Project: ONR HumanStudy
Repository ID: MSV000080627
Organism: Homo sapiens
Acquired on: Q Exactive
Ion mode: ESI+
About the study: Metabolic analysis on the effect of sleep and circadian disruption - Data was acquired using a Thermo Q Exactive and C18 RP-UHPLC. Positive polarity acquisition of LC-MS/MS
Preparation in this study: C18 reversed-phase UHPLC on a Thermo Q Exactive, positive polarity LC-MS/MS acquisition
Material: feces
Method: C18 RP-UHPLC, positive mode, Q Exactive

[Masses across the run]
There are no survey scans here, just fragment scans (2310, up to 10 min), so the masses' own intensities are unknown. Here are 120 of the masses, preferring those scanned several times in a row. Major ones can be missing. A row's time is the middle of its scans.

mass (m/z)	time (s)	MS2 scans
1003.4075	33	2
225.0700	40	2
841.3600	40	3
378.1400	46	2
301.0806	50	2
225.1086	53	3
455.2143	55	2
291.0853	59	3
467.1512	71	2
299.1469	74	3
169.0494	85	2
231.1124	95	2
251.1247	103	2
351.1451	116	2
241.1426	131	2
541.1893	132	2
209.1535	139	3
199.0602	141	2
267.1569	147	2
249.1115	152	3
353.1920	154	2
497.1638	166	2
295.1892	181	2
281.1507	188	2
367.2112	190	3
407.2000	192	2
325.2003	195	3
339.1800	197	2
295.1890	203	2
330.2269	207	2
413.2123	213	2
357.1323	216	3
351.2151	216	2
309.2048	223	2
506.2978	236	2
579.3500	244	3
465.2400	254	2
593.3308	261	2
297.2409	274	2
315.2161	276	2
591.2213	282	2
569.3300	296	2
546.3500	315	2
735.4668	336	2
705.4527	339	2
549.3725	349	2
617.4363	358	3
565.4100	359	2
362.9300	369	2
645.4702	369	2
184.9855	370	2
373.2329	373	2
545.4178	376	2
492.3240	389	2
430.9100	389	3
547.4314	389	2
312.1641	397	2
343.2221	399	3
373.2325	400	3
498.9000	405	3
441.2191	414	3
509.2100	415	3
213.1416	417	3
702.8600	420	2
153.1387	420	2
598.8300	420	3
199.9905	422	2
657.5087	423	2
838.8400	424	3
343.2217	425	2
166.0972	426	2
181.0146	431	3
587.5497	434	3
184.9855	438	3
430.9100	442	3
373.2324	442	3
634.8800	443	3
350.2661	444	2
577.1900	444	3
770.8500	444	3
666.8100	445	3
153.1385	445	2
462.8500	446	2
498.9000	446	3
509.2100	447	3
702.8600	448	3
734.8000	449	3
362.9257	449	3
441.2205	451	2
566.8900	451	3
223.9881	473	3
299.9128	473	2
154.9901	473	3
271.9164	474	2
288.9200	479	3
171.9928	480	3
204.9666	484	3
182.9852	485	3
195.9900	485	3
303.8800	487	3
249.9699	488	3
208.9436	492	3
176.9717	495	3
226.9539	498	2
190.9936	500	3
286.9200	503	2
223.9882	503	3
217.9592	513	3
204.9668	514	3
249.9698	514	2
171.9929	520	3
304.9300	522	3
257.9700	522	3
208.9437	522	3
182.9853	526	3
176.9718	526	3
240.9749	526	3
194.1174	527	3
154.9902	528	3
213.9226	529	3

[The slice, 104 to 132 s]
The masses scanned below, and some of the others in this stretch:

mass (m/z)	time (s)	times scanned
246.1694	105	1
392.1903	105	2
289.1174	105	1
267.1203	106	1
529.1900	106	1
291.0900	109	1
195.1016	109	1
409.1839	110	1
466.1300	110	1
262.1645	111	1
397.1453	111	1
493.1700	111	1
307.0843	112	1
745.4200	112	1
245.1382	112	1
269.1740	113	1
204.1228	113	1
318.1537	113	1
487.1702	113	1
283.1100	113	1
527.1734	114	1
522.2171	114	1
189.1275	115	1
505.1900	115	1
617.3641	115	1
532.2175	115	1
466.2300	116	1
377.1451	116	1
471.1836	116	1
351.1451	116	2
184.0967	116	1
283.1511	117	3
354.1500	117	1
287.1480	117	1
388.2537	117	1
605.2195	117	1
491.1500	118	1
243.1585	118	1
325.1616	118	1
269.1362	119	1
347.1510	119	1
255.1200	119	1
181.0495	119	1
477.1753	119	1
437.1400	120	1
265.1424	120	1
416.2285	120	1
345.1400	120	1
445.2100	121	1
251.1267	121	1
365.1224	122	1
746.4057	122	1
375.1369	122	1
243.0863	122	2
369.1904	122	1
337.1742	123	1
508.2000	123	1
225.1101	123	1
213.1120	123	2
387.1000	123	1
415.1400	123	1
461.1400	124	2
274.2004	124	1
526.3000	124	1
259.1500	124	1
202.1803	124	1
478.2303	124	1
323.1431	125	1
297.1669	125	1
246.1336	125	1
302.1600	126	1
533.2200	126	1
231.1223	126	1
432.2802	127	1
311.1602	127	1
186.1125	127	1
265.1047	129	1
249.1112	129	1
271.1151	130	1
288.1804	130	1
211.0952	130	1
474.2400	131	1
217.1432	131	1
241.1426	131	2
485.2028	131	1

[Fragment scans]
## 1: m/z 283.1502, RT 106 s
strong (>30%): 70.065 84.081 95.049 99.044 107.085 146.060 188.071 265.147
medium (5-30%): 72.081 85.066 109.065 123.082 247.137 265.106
Small ions: 107.085 C8H11+, 85.066 C5H9O+, 84.081 C5H10N+, 72.081 C4H10N+, 70.065 C4H8N+. Commonly read as 84.081 (lysine or pipecolate immonium), 70.065 (proline immonium), though other structures fit.

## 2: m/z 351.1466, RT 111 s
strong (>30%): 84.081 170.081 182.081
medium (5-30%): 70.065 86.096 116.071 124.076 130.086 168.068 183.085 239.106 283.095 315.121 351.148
Tentative formulas, best first: C17H24N2O4P+, score 0.70. The first would be C17H23N2O4P as [M+H]+. Assuming C17H24N2O4P+: fragment formulas: 124.076 C7H10NO+, 86.096 C5H12N+, 84.081 C5H10N+, 70.065 C4H8N+.

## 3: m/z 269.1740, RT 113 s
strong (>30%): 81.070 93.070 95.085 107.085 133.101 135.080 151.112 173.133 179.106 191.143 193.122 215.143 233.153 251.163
Precursor loses H2O to 251.163, 2 H2O to 233.153, 3 H2O to 215.143. Small ions: 133.101 C10H13+, 107.085 C8H11+, 95.085 C7H11+, 93.070 C7H9+, 81.070 C6H9+.

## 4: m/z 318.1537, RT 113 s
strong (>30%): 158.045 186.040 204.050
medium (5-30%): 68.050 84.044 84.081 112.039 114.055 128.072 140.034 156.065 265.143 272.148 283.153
C14H24NO7+; most likely C14H23NO7 as [M+H]+. No structure assigned. Likely class: Carboxylic acids and derivatives.
Peak assignments: 272.148 C13H22NO5+ (CH2O2 lost); 204.050 C7H10NO6+; 186.040 C7H8NO5+; 158.045 C6H8NO4+; 156.065 C7H10NO3+; 140.034 C6H6NO3+; 114.055 C5H8NO2+; 112.039 C5H6NO2+; 84.081 C5H10N+; 84.044 C4H6NO+; 68.050 C4H6N+

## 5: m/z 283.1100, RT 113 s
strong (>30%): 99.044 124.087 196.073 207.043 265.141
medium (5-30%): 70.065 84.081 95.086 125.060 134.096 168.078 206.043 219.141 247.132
Small ions: 134.096 C9H12N+, 95.086 C7H11+, 84.081 C5H10N+, 70.065 C4H8N+. Commonly read as 84.081 (lysine or pipecolate immonium), 70.065 (proline immonium), though other structures fit.

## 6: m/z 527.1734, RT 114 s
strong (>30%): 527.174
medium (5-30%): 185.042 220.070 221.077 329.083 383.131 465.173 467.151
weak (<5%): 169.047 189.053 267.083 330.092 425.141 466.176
Precursor loses C2H4O2 to 467.151.

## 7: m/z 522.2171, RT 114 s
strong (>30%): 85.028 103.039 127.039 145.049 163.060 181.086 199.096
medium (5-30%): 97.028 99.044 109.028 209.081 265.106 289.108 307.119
C22H36NO13+; most likely C22H32O13 as [M+NH4]+. No structure assigned.
Peak assignments: 265.106 C14H17O5+; 209.081 C11H13O4+; 199.096 C10H15O4+; 181.086 C10H13O3+; 163.060 C6H11O5+; 145.049 C6H9O4+; 127.039 C6H7O3+; 109.028 C6H5O2+; 103.039 C4H7O3+; 99.044 C5H7O2+; 97.028 C5H5O2+; 85.028 C4H5O2+

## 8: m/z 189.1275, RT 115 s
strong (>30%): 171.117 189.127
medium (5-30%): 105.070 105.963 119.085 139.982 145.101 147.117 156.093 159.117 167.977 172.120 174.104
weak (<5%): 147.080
Ion formula C13H17O+; adduct and structure open.
Peak assignments: 189.127 C13H17O+ (precursor); 171.117 C13H15+ (H2O lost); 159.117 C12H15+ (CH2O lost); 156.093 C12H12+•; 147.117 C11H15+ (C2H2O lost); 147.080 C10H11O+ (C3H6 lost); 145.101 C11H13+ (C2H4O lost); 119.085 C9H11+ (C4H6O lost); 105.070 C8H9+ (C5H8O lost)

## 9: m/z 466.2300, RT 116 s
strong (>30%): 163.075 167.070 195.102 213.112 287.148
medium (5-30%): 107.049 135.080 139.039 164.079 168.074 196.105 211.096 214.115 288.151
C20H36NO11+; most likely C20H32O11 as [M+NH4]+. No structure assigned.
Structure candidates for C20H32O11 [M+NH4]+, most likely first: COc1cc(CCCO)cc(OC)c1OC(CO)COC1OC(CO)C(O)C(O)C1O (in silico) (0.14); COc1cc(OC(CO)COC2OC(CO)C(O)C(O)C2O)c(OC)cc1CCCO (0.06); none of these (0.80)
Peak assignments: 287.148 C14H23O6+; 213.112 C11H17O4+; 211.096 C11H15O4+; 195.102 C11H15O3+; 167.070 C9H11O3+; 163.075 C10H11O2+; 139.039 C7H7O3+; 135.080 C9H11O+; 107.049 C7H7O+

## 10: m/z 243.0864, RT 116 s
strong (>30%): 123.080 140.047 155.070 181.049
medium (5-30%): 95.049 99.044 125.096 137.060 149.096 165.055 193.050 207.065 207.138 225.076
Ion formula C11H15O6+; adduct and structure open.
Peak assignments: 225.076 C11H13O5+ (H2O lost); 207.065 C11H11O4+ (2 H2O lost); 193.050 C10H9O4+; 181.049 C9H9O4+ (C2H6O2 lost); 165.055 C9H9O3+ (C2H6O3 lost); 155.070 C8H11O3+ (C3H4O3 lost); 140.047 C7H8O3+•; 137.060 C8H9O2+; 123.080 C8H11O+; 99.044 C5H7O2+; 95.049 C6H7O+

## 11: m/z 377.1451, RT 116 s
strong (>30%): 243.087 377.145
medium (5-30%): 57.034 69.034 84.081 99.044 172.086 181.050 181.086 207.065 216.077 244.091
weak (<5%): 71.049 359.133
Formula C17H20N4O6, ion [M+H]+. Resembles Riboflavin (Cc1cc2nc3c(=O)[nH]c(=O)nc-3n(CC(O)C(O)C(O)CO)c2cc1C) but not peak for peak; possibly an isomer. Compound class: Pteridines and derivatives.
Peak assignments: 377.145 C17H21N4O6+ (precursor); 359.133 C17H19N4O5+ (H2O lost); 216.077 C11H10N3O2+; 172.086 C10H10N3+; 99.044 C5H7O2+; 71.049 C4H7O+; 69.034 C4H5O+; 57.034 C3H5O+

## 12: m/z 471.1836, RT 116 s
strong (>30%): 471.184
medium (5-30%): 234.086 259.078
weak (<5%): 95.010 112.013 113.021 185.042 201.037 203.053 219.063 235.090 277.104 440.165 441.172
Comes out with scan 9, and together they fit one molecule, C20H32O11, as [M+NH4]+ there and [M+Na]+ here. The ion is then C20H32NaO11+.
Structure candidates for C20H32O11 [M+Na]+, most likely first: COc1cc(CCCO)cc(OC)c1OC(CO)COC1OC(CO)C(O)C(O)C1O (in silico) (0.19); COc1cc(OC(CO)COC2OC(CO)C(O)C(O)C2O)c(OC)cc1CCCO (0.13); none of these (0.68)
Peak assignments: 471.184 C20H32NaO11+ (precursor); 441.172 C19H30NaO10+ (CH2O lost); 277.104 C13H18NaO5+; 259.078 C9H16NaO7+; 234.086 C11H15NaO4+•; 219.063 C10H12NaO4+; 203.053 C6H12NaO6+; 201.037 C6H10NaO6+; 185.042 C6H10NaO5+; 113.021 C3H6NaO3+; 95.010 C3H4NaO2+

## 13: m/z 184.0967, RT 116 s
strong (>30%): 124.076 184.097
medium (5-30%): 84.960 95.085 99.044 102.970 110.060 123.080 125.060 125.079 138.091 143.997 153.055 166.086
C9H14NO3+; most likely C9H13NO3 as [M+H]+. No structure assigned.
Structure candidates for C9H13NO3 [M+H]+, most likely first: CC1(C)OC(=O)C2C(=O)NCCC21 (0.07); O=C(O)CC12CCCN1C(=O)CC2 (in silico) (0.04); none of these (0.89)
Peak assignments: 184.097 C9H14NO3+ (precursor); 166.086 C9H12NO2+ (H2O lost); 153.055 C8H9O3+ (CH5N lost); 138.091 C8H12NO+ (CH2O2 lost); 125.060 C7H9O2+ (C2H5NO lost); 124.076 C7H10NO+ (C2H4O2 lost); 123.080 C8H11O+ (CH3NO2 lost); 110.060 C6H8NO+ (C3H6O2 lost); 99.044 C5H7O2+ (C4H7NO lost); 95.085 C7H11+ (C2H3NO3 lost)

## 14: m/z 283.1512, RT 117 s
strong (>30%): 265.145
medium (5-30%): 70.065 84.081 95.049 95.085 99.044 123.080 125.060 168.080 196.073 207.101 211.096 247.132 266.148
Small ions: 95.085 C7H11+, 84.081 C5H10N+, 70.065 C4H8N+. Commonly read as 84.081 (lysine or pipecolate immonium), 70.065 (proline immonium), though other structures fit.

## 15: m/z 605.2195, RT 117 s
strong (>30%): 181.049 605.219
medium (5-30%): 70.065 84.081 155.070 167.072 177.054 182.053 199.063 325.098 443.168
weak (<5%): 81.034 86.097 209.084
[M+Na]+ of C28H38O13; a weak lead is Lyoniresinol 9'-glucoside, COc1cc(C2c3c(cc(OC)c(O)c3OC)CC(CO)C2COC2OC(CO)C(O)C(O)C2O)cc(OC)c1O or something close to it. Likely class: Lignan glycosides. This ion alone may not settle the call.
Peak assignments: 605.219 C28H38NaO13+ (precursor); 443.168 C22H28NaO8+; 181.049 C9H9O4+; 177.054 C10H9O3+; 155.070 C8H11O3+; 81.034 C5H5O+

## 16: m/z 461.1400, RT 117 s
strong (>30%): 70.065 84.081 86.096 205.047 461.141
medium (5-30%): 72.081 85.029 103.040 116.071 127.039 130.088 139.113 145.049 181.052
Small ions: 116.071 C5H10NO2+, 86.096 C5H12N+, 85.029 C4H5O2+, 84.081 C5H10N+, 72.081 C4H10N+, 70.065 C4H8N+. Commonly read as 86.096 (leucine or isoleucine immonium), 84.081 (lysine or pipecolate immonium), 70.065 (proline immonium), though other structures fit.

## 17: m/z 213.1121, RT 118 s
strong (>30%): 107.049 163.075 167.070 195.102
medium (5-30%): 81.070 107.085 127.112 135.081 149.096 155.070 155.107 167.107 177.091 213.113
Level 4: C11H17O4+.
Peak assignments: 213.113 C11H17O4+ (precursor); 195.102 C11H15O3+ (H2O lost); 177.091 C11H13O2+ (2 H2O lost); 167.107 C10H15O2+ (CH2O2 lost); 167.070 C9H11O3+ (C2H6O lost); 163.075 C10H11O2+; 155.107 C9H15O2+ (C2H2O2 lost); 155.070 C8H11O3+ (C3H6O lost); 149.096 C10H13O+ (CH2O2 + H2O lost); 135.081 C9H11O+ (C2H6O3 lost); 127.112 C8H15O+ (C3H2O3 lost); 107.085 C8H11+; 107.049 C7H7O+; 81.070 C6H9+

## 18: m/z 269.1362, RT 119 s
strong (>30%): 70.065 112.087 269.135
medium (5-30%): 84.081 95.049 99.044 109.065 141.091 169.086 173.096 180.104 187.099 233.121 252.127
Small ions: 84.081 C5H10N+, 70.065 C4H8N+. Commonly read as 84.081 (lysine or pipecolate immonium), 70.065 (proline immonium), though other structures fit.

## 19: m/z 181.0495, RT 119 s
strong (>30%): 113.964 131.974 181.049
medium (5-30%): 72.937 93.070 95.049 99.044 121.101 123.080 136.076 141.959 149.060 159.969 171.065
Ion formula C9H9O4+; adduct and structure open. Some main peaks are unassigned, so the spectrum may be mixed.

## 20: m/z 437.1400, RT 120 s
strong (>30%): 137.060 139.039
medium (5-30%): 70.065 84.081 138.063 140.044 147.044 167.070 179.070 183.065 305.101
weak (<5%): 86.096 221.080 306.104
C21H25O10+; most likely C21H24O10 as [M+H]+. No structure assigned. Likely class: Flavonoids.
Peak assignments: 305.101 C16H17O6+; 221.080 C12H13O4+; 183.065 C9H11O4+; 179.070 C10H11O3+; 167.070 C9H11O3+; 147.044 C9H7O2+; 139.039 C7H7O3+; 137.060 C8H9O2+

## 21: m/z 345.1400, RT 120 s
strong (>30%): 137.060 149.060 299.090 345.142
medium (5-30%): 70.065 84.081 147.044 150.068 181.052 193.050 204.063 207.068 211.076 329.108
Small ions: 84.081 C5H10N+, 70.065 C4H8N+. Commonly read as 84.081 (lysine or pipecolate immonium), 70.065 (proline immonium), though other structures fit.

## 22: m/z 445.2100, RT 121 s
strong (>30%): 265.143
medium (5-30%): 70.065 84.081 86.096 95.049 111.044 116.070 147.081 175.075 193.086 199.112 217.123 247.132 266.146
Small ions: 116.070 C5H10NO2+, 86.096 C5H12N+, 84.081 C5H10N+, 70.065 C4H8N+. Commonly read as 86.096 (leucine or isoleucine immonium), 84.081 (lysine or pipecolate immonium), 70.065 (proline immonium), though other structures fit.

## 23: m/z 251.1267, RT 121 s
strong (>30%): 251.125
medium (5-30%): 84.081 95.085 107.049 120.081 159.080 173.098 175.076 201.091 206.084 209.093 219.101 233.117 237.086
Precursor loses H2O to 233.117, CH4O to 219.101. Small ions: 120.081 C8H10N+, 95.085 C7H11+, 84.081 C5H10N+. Commonly read as 120.081 (phenylalanine immonium), 84.081 (lysine or pipecolate immonium), though other structures fit.

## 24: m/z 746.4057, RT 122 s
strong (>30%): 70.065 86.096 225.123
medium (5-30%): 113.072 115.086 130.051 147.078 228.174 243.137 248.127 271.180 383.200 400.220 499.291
Small ions: 115.086 C5H11N2O+, 113.072 C5H9N2O+, 86.096 C5H12N+, 70.065 C4H8N+. Commonly read as 86.096 (leucine or isoleucine immonium), 70.065 (proline immonium), though other structures fit.

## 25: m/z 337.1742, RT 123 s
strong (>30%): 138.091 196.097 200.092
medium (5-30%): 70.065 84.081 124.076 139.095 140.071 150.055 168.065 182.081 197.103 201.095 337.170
Small ions: 84.081 C5H10N+, 70.065 C4H8N+. Tentative formulas, best first: C17H25N2O5+, score 0.11.

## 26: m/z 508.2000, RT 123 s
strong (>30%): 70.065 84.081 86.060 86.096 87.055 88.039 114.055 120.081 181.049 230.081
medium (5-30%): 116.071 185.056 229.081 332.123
Small ions: 120.081 C8H10N+, 116.071 C5H10NO2+, 114.055 C5H8NO2+, 88.039 C3H6NO2+, 87.055 C3H7N2O+, 86.096 C5H12N+, 86.060 C4H8NO+, 84.081 C5H10N+, 70.065 C4H8N+. Commonly read as 120.081 (phenylalanine immonium), 86.096 (leucine or isoleucine immonium), 84.081 (lysine or pipecolate immonium), though other structures fit.

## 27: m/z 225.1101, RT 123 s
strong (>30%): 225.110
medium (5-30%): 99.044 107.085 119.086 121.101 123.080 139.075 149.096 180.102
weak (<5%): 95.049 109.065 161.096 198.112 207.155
Tentative composition C10H18NaO4+. The call may need more than this one scan.
Peak assignments: 225.110 C10H18NaO4+ (precursor); 149.096 C10H13O+; 139.075 C8H11O2+; 123.080 C8H11O+; 121.101 C9H13+; 119.086 C9H11+; 109.065 C7H9O+; 107.085 C8H11+; 99.044 C5H7O2+; 95.049 C6H7O+

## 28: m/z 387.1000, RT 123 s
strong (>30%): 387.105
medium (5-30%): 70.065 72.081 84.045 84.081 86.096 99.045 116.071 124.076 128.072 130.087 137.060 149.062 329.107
Small ions: 130.087 C6H12NO2+, 116.071 C5H10NO2+, 99.045 C5H7O2+, 86.096 C5H12N+, 84.081 C5H10N+, 84.045 C4H6NO+, 72.081 C4H10N+, 70.065 C4H8N+. Commonly read as 86.096 (leucine or isoleucine immonium), 84.081 (lysine or pipecolate immonium), 84.045 (glutamate or glutamine fragment), though other structures fit.

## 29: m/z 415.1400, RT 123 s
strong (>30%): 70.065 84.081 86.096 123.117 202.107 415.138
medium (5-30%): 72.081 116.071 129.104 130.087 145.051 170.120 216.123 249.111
Small ions: 130.087 C6H12NO2+, 123.117 C9H15+, 116.071 C5H10NO2+, 86.096 C5H12N+, 84.081 C5H10N+, 72.081 C4H10N+, 70.065 C4H8N+. Commonly read as 86.096 (leucine or isoleucine immonium), 84.081 (lysine or pipecolate immonium), 70.065 (proline immonium), though other structures fit. Tentative formulas, best first: C23H19N4O4+, score 0.13; C21H24N2O5P+, score 0.09.

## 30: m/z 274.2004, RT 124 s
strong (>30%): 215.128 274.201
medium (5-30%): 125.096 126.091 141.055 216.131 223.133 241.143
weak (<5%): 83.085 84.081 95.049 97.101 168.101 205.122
C14H28NO4+; most likely C14H28NO4 as [M]+. No structure assigned.
Structure candidates for C14H28NO4 [M]+, most likely first: 2-(8-carboxyoctanoyloxy)ethyl-trimethylazanium, C[N+](C)(C)CCOC(=O)CCCCCCCC(=O)O (in silico) (0.21); none of these (0.79)
Peak assignments: 274.201 C14H28NO4+ (precursor); 215.128 C11H19O4+ (C3H9N lost); 141.055 C7H9O3+; 126.091 C7H12NO+; 97.101 C7H13+

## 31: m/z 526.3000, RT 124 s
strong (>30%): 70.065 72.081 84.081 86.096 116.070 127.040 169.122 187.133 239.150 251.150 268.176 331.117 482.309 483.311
Precursor loses CO2 to 482.309. Small ions: 116.070 C5H10NO2+, 86.096 C5H12N+, 84.081 C5H10N+, 72.081 C4H10N+, 70.065 C4H8N+. Commonly read as 86.096 (leucine or isoleucine immonium), 84.081 (lysine or pipecolate immonium), 70.065 (proline immonium), though other structures fit.

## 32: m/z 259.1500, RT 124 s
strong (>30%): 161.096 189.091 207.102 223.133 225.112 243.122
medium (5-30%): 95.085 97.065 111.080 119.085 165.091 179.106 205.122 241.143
Small ions: 119.085 C9H11+, 95.085 C7H11+.

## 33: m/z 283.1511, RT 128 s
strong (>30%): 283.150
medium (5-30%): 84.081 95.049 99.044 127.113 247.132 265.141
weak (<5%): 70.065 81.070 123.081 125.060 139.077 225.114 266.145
Precursor loses H2O to 265.141. Small ions: 84.081 C5H10N+, 81.070 C6H9+, 70.065 C4H8N+. Commonly read as 84.081 (lysine or pipecolate immonium), 70.065 (proline immonium), though other structures fit. Tentative formulas, best first: C10H23N2O7+, score 0.33.

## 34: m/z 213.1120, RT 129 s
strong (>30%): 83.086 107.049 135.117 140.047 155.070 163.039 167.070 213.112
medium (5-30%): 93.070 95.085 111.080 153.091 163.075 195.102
C11H17O4+; most likely C11H16O4 as [M+H]+. No structure assigned.
Peak assignments: 213.112 C11H17O4+ (precursor); 195.102 C11H15O3+ (H2O lost); 167.070 C9H11O3+ (C2H6O lost); 163.075 C10H11O2+; 155.070 C8H11O3+ (C3H6O lost); 153.091 C9H13O2+ (C2H4O2 lost); 140.047 C7H8O3+•; 135.117 C10H15+ (CH2O4 lost); 111.080 C7H11O+; 107.049 C7H7O+; 95.085 C7H11+; 93.070 C7H9+; 83.086 C6H11+

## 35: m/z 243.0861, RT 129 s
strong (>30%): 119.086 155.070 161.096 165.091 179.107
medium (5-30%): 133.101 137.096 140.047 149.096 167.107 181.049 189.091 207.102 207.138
Tentative composition C11H15O6+.
Peak assignments: 181.049 C9H9O4+ (C2H6O2 lost); 165.091 C10H13O2+ (CH2O4 lost); 155.070 C8H11O3+ (C3H4O3 lost); 140.047 C7H8O3+•; 137.096 C9H13O+; 119.086 C9H11+

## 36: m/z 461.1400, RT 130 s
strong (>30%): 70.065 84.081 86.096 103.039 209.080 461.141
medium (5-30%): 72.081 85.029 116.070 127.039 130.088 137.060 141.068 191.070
Small ions: 116.070 C5H10NO2+, 103.039 C4H7O3+, 86.096 C5H12N+, 85.029 C4H5O2+, 84.081 C5H10N+, 72.081 C4H10N+, 70.065 C4H8N+. Commonly read as 86.096 (leucine or isoleucine immonium), 84.081 (lysine or pipecolate immonium), 70.065 (proline immonium), though other structures fit.

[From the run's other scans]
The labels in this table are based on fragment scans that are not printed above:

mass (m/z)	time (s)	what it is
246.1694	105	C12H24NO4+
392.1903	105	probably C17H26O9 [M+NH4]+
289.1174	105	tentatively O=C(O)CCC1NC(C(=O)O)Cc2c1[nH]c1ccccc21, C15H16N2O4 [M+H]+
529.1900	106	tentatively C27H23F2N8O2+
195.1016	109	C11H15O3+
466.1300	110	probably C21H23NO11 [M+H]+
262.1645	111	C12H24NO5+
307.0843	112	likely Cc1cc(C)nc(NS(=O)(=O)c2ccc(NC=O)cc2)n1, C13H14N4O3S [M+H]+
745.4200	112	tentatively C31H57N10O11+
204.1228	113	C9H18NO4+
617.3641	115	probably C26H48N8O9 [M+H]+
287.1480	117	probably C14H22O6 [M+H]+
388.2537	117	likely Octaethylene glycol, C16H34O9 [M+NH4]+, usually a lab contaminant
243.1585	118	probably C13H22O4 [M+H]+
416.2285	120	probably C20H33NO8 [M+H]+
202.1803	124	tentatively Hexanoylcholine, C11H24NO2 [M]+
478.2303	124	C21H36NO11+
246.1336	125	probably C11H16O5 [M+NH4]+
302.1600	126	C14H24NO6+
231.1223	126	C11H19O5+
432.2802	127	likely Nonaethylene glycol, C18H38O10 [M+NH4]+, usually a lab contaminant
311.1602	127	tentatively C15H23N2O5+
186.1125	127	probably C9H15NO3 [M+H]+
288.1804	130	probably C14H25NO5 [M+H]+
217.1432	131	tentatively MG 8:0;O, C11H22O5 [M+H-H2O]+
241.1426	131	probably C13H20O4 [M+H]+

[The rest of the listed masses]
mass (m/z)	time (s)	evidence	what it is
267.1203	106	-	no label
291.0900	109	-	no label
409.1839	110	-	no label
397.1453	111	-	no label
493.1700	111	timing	probably [M+2Na-H]+ of the molecule that gives 466.2300 (C20H32O11)
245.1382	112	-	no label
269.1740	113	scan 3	no label
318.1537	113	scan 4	probably C14H23NO7 [M+H]+
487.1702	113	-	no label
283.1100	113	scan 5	no label
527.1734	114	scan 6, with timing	probably [M+Na]+ of the molecule that gives 522.2171 (C22H32O13)
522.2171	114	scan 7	probably C22H32O13 [M+NH4]+
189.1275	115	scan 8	C13H17O+
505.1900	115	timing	probably [M+H]+ of the molecule that gives 522.2171 (C22H32O13)
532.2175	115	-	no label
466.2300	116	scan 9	probably C20H32O11 [M+NH4]+
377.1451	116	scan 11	tentatively Riboflavin or an isomer, C17H20N4O6 [M+H]+
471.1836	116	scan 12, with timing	probably [M+Na]+ of the molecule that gives 466.2300 (C20H32O11)
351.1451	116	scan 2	no label
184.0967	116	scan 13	probably C9H13NO3 [M+H]+
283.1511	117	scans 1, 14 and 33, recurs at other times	no label (perhaps background, or a peak's tail)
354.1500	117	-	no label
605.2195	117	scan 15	tentatively Lyoniresinol 9'-glucoside or an isomer, C28H38O13 [M+Na]+
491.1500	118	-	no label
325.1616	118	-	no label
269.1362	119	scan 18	no label
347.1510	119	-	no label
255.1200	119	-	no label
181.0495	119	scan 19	probably C9H9O4+ (the spectrum may be mixed)
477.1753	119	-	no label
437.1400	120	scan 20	probably C21H24O10 [M+H]+
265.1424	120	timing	probably [M+Na]+ of the molecule that gives 243.1585 (C13H22O4)
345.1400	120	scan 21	no label
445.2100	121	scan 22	no label
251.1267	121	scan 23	no label
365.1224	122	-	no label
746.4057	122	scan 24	no label
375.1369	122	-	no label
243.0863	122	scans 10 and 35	C11H15O6+
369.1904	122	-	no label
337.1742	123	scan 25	no label
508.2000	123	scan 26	no label
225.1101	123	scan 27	tentatively C10H18NaO4+
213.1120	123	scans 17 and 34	probably C11H16O4 [M+H]+
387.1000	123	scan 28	no label
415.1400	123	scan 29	no label
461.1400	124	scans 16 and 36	no label
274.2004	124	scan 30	probably C14H28NO4 [M]+
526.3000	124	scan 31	no label
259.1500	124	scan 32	no label
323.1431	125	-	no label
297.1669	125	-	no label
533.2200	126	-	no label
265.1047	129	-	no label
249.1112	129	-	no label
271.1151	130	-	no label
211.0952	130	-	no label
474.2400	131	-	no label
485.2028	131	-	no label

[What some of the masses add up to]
- At 114 s, 3 masses probably come from one molecule, C22H32O13: 522.2171 [M+NH4]+, 505.1900 [M+H]+ and 527.1734 [M+Na]+.
- At 116 s, 3 masses probably come from one molecule, C20H32O11: 466.2300 [M+NH4]+, 471.1836 [M+Na]+ and 493.1700 [M+2Na-H]+.
- At 118 s, 2 masses probably come from one molecule, C13H22O4: 243.1585 [M+H]+ and 265.1424 [M+Na]+.